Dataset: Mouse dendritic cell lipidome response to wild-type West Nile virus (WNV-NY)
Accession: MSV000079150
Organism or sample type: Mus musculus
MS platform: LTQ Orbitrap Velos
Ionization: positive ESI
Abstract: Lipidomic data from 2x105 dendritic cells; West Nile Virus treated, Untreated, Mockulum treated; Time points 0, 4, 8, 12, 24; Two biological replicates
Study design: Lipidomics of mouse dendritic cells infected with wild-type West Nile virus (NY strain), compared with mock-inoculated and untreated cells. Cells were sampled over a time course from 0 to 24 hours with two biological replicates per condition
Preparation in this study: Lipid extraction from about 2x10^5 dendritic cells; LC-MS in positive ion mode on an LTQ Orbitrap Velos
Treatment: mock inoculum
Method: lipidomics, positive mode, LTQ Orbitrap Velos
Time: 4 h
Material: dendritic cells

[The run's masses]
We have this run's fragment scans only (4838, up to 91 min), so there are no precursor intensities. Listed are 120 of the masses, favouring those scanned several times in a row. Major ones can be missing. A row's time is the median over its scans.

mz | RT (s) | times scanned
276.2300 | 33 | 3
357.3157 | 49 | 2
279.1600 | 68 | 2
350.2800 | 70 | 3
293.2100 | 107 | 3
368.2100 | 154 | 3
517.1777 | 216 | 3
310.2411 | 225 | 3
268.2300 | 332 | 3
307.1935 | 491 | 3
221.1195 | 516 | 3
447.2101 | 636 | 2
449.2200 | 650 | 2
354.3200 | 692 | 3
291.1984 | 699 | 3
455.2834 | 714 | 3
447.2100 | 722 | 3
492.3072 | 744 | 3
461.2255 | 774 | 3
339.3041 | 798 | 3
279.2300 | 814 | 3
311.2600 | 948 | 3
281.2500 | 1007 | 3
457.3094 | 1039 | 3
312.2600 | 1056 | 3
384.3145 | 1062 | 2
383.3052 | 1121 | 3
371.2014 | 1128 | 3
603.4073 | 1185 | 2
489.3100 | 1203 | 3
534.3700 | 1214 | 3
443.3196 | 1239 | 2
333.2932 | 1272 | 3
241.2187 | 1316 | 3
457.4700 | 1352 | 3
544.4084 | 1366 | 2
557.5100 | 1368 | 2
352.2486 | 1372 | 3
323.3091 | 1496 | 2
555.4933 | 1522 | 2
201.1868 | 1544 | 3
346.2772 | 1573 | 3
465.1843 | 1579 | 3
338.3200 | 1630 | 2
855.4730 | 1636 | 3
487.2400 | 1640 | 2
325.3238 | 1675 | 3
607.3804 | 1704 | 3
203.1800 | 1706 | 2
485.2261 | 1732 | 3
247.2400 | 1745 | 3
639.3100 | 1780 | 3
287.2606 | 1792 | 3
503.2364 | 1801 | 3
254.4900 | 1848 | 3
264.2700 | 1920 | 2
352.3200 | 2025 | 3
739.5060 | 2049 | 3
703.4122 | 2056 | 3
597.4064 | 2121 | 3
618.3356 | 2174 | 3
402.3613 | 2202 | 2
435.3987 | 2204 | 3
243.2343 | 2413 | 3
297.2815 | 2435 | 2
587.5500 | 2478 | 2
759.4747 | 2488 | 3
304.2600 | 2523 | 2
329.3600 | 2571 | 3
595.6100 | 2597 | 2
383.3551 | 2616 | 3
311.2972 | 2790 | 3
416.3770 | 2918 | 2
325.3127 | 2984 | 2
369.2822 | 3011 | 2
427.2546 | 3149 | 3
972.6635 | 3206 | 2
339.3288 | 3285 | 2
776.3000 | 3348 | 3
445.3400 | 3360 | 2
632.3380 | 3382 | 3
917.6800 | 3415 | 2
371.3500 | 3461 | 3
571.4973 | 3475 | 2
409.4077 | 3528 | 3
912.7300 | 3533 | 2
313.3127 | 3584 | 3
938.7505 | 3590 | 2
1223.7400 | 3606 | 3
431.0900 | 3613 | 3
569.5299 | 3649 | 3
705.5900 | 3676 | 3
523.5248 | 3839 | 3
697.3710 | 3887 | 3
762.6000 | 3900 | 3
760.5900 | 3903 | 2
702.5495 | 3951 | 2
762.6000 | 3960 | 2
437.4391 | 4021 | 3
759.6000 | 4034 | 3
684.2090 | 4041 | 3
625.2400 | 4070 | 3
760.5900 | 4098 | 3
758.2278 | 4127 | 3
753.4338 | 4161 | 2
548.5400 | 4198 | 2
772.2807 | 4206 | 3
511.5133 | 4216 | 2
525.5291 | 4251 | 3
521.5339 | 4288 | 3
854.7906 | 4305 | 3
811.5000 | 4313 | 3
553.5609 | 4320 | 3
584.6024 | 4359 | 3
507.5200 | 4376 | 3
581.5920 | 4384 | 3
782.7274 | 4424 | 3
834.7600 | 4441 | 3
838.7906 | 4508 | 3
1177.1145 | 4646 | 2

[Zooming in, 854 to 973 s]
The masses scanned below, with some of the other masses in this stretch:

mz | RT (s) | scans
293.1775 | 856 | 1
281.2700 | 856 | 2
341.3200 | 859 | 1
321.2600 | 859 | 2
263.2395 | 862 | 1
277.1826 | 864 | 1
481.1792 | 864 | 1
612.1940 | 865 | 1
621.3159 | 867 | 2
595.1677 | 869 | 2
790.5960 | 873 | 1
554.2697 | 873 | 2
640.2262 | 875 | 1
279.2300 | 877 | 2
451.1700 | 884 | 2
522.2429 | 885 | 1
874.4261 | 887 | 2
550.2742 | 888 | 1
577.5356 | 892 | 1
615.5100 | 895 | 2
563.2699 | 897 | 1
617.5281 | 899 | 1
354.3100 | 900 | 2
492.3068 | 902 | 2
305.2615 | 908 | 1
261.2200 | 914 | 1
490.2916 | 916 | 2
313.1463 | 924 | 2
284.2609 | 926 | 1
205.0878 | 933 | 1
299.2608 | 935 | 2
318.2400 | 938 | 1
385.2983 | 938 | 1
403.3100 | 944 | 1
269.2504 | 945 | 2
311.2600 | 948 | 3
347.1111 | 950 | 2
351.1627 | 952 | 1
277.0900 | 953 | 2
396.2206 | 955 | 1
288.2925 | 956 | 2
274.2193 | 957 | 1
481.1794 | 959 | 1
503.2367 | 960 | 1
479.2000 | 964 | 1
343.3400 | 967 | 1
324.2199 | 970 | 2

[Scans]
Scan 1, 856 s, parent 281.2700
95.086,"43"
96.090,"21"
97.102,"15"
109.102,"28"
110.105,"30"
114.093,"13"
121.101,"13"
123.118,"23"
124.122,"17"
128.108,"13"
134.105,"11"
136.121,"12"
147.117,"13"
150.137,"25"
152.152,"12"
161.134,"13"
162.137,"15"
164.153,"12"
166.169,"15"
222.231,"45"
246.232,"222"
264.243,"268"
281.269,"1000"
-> Composition C18H34NO+; not identified further. What was isolated is the M+1 isotope of that ion.

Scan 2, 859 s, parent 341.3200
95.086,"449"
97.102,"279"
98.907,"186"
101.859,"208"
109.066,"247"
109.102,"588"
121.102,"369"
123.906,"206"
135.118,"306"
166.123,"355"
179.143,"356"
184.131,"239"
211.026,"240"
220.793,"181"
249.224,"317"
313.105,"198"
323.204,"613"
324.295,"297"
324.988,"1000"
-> Small ions: 135.118 C10H15+, 109.102 C8H13+, 109.066 C7H9O+, 97.102 C7H13+, 95.086 C7H11+.

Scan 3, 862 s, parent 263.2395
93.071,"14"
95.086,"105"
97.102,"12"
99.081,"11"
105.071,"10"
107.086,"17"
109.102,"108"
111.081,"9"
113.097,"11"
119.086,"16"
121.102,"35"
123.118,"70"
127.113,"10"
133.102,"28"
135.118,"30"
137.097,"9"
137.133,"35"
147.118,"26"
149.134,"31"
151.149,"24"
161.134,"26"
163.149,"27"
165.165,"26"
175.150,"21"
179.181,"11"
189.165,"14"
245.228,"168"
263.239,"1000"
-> Composition C18H31O+; not identified further. Confidence 1.00. Class: Fatty Acyls.
Peaks: 93.071 C7H9+; 95.086 C7H11+; 97.102 C7H13+; 99.081 C6H11O+; 105.071 C8H9+; 107.086 C8H11+; 109.102 C8H13+; 111.081 C7H11O+; 113.097 C7H13O+; 119.086 C9H11+; 121.102 C9H13+; 123.118 C9H15+; 127.113 C8H15O+; 133.102 C10H13+; 135.118 C10H15+; 137.097 C9H13O+; 137.133 C10H17+; 147.118 C11H15+; 149.134 C11H17+; 151.149 C11H19+; 161.134 C12H17+; 163.149 C12H19+; 165.165 C12H21+; 175.150 C13H19+; 179.181 C13H23+; 189.165 C14H21+; 245.228 C18H29+; 263.239 C18H31O+ (precursor)

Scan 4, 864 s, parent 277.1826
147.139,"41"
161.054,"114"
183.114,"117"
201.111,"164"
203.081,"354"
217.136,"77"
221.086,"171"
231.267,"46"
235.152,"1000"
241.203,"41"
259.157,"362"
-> Composition C17H25O3+; not identified further. A better scan would help confirm this. Much of the strong signal is not assigned to this ion.

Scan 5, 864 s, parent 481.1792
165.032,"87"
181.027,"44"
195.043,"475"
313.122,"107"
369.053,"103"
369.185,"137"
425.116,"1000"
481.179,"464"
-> Mass differences fit C4H8 to 425.116. Ranked ion formulas (unconfirmed): C20H35O9P2+ 0.47; C25H31NaO6P+ 0.19.

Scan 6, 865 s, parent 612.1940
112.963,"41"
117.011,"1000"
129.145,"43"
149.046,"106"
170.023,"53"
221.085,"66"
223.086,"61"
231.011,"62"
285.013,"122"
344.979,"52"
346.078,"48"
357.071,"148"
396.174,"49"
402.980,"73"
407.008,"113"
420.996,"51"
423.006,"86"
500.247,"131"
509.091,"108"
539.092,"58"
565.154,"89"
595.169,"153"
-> Mass differences fit NH3 to 595.169. Small ions: 149.046 C5H9O5+.

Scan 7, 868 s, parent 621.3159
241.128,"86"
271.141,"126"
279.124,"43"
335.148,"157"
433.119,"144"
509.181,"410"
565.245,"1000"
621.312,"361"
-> Composition C33H51O7P2+; not identified further. A better scan would help confirm this.

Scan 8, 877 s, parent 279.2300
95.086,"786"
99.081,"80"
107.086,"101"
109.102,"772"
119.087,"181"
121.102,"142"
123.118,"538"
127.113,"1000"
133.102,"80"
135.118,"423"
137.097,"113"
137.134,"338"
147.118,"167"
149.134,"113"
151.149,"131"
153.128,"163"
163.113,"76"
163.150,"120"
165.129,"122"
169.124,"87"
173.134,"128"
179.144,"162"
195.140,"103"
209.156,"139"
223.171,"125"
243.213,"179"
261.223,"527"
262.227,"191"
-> Ranked ion formulas (unconfirmed): C13H31N2O4+ 0.72. If right, neutral C13H30N2O4, [M+H]+. Under C13H31N2O4+: assigned product ions: 179.144 C12H19O+, 169.124 C10H17O2+, 165.129 C11H17O+, 163.150 C12H19+, 153.128 C10H17O+, 151.149 C11H19+, 149.134 C11H17+, 147.118 C11H15+, 137.134 C10H17+, 137.097 C9H13O+, 135.118 C10H15+, 133.102 C10H13+, 127.113 C8H15O+, 123.118 C9H15+, 121.102 C9H13+, 119.087 C9H11+, 109.102 C8H13+, 107.086 C8H11+, 99.081 C6H11O+, 95.086 C7H11+.

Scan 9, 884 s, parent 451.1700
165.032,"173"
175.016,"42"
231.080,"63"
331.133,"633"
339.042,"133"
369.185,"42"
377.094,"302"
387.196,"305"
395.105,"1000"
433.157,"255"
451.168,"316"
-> Ranked ion formulas (unconfirmed): C19H33O8P2+ 0.20.

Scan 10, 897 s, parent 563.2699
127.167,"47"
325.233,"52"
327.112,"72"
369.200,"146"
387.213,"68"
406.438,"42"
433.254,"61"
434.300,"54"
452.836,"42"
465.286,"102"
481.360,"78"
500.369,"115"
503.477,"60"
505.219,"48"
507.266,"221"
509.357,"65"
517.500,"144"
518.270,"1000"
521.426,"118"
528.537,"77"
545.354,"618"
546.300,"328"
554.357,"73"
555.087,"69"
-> Ion formula probably C34H35N4O4+.

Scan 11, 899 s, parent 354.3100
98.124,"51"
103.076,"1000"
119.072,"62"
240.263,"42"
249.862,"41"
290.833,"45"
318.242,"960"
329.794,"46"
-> Small ions: 119.072 C5H11O3+, 103.076 C5H11O2+.

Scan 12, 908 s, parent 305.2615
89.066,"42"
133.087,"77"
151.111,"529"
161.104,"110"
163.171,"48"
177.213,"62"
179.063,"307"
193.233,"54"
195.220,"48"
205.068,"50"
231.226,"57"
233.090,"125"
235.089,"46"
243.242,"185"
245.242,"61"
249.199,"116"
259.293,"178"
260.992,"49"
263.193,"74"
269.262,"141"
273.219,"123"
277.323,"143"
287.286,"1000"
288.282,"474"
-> Mass differences fit C4H8 to 249.199.

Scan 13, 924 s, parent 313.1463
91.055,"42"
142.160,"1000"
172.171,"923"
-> Ion formula probably C19H21O4+.

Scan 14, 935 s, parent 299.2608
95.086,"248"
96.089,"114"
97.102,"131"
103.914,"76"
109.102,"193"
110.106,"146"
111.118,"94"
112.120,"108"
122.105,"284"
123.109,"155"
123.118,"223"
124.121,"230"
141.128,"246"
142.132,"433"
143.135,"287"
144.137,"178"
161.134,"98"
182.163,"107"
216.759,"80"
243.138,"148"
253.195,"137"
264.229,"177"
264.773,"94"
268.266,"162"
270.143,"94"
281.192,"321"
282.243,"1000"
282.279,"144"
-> Ion formula probably C18H35O3+.

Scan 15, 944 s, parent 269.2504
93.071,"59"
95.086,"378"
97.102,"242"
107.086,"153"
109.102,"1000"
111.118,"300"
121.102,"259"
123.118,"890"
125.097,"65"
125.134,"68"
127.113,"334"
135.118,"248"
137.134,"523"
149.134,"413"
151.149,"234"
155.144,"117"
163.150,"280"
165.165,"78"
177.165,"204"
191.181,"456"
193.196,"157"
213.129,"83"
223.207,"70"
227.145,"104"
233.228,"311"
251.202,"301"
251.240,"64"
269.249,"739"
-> Ion C17H33O2+, likely [M+H]+ of C17H32O2; structure open. Confidence 0.84.
Peaks: 93.071 C7H9+; 95.086 C7H11+; 97.102 C7H13+; 107.086 C8H11+; 109.102 C8H13+; 111.118 C8H15+; 121.102 C9H13+; 123.118 C9H15+; 125.097 C8H13O+; 125.134 C9H17+; 127.113 C8H15O+; 135.118 C10H15+; 137.134 C10H17+; 151.149 C11H19+; 155.144 C10H19O+; 165.165 C12H21+; 191.181 C14H23+; 193.196 C14H25+; 223.207 C15H27O+; 233.228 C17H29+; 251.240 C17H31O+; 269.249 C17H33O2+ (precursor)

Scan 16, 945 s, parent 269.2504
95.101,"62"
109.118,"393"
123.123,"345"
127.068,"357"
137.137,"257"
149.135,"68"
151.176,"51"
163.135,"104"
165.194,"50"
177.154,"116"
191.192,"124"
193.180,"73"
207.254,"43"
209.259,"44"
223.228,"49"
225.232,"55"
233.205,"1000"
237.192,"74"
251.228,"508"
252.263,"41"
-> Composition C17H33O2+; not identified further. A better scan would help confirm this. Much of the strong signal is not assigned to this ion.

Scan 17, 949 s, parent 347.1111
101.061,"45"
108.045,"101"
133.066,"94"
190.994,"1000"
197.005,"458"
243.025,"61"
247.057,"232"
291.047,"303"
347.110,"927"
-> Mass differences fit C4H8 to 291.047. Small ions: 108.045 C6H6NO+. Ranked ion formulas (unconfirmed): C15H24O5PS+ 0.25.

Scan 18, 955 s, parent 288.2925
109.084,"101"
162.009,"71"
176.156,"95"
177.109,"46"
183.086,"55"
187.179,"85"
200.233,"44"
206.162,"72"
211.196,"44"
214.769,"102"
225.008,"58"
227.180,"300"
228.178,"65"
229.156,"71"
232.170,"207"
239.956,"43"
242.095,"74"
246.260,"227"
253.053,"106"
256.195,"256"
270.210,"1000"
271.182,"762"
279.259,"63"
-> Ion formula probably C17H38NO2+.

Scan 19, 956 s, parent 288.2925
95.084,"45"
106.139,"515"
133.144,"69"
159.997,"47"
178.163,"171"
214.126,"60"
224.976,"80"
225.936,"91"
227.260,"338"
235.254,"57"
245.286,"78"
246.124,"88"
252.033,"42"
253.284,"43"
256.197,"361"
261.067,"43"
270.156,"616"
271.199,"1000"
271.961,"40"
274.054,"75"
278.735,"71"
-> Ion formula probably C17H38NO2+. Much of the strong signal is not assigned to this ion.

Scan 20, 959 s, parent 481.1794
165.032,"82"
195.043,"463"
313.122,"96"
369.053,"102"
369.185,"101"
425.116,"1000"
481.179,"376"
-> Mass differences fit C4H8 to 425.116. Ranked ion formulas (unconfirmed): C20H35O9P2+ 0.44; C25H31NaO6P+ 0.21.

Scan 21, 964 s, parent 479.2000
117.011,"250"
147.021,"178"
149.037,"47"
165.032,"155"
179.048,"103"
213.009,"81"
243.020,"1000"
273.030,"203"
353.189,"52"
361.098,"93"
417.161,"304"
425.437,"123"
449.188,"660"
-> Ion formula probably C21H37O8P2+. Confidence 0.68.
Peaks: 147.021 C5H8O3P+; 149.037 C5H10O3P+; 165.032 C5H10O4P+; 179.048 C6H12O4P+; 213.009 C5H11O5P2+; 243.020 C6H13O6P2+; 273.030 C7H15O7P2+; 353.189 C19H30O4P+; 361.098 C15H23O6P2+; 417.161 C19H31O6P2+; 449.188 C20H35O7P2+

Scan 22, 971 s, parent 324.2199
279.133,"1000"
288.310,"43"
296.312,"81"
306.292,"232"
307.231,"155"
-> Ion formula probably C18H30NO4+. Much of the strong signal is not assigned to this ion.

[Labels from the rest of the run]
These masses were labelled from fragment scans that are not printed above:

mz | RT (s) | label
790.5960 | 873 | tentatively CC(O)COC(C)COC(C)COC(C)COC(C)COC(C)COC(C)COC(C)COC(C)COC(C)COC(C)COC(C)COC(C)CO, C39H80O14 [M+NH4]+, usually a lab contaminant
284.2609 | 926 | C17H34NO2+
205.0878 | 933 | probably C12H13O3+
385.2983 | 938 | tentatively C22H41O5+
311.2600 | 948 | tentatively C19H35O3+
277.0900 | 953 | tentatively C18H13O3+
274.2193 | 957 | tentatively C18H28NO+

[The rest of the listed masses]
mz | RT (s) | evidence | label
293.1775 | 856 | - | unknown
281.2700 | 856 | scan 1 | perhaps an isotope peak of C18H34NO+
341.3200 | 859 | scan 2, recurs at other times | unknown (perhaps background, or a peak's tail)
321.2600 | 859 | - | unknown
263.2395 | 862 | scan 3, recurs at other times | C18H31O+ (perhaps background, or a peak's tail)
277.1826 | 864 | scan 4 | probably C17H25O3+ (the spectrum may be mixed)
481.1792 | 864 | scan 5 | unknown
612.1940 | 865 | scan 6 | unknown
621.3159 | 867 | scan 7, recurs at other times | probably C33H51O7P2+ (perhaps background, or a peak's tail)
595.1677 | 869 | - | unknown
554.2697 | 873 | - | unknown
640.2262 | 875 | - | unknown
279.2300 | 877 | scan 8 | unknown
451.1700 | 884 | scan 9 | unknown
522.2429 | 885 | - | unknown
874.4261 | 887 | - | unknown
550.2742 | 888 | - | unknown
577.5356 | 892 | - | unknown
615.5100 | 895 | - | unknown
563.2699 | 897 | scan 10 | tentatively C34H35N4O4+
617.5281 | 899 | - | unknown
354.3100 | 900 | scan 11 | unknown
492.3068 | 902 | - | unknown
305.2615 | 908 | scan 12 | unknown
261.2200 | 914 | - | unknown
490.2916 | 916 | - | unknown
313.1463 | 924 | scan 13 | tentatively C19H21O4+
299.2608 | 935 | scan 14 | tentatively C18H35O3+
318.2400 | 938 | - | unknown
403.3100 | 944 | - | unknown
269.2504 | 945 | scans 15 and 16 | probably C17H32O2 [M+H]+
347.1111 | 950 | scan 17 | unknown
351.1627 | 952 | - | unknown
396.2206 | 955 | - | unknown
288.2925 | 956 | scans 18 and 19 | tentatively C17H38NO2+
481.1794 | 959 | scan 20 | unknown
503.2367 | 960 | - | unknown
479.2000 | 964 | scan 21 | tentatively C21H37O8P2+
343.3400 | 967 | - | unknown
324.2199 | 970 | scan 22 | tentatively C18H30NO4+ (the spectrum may be mixed)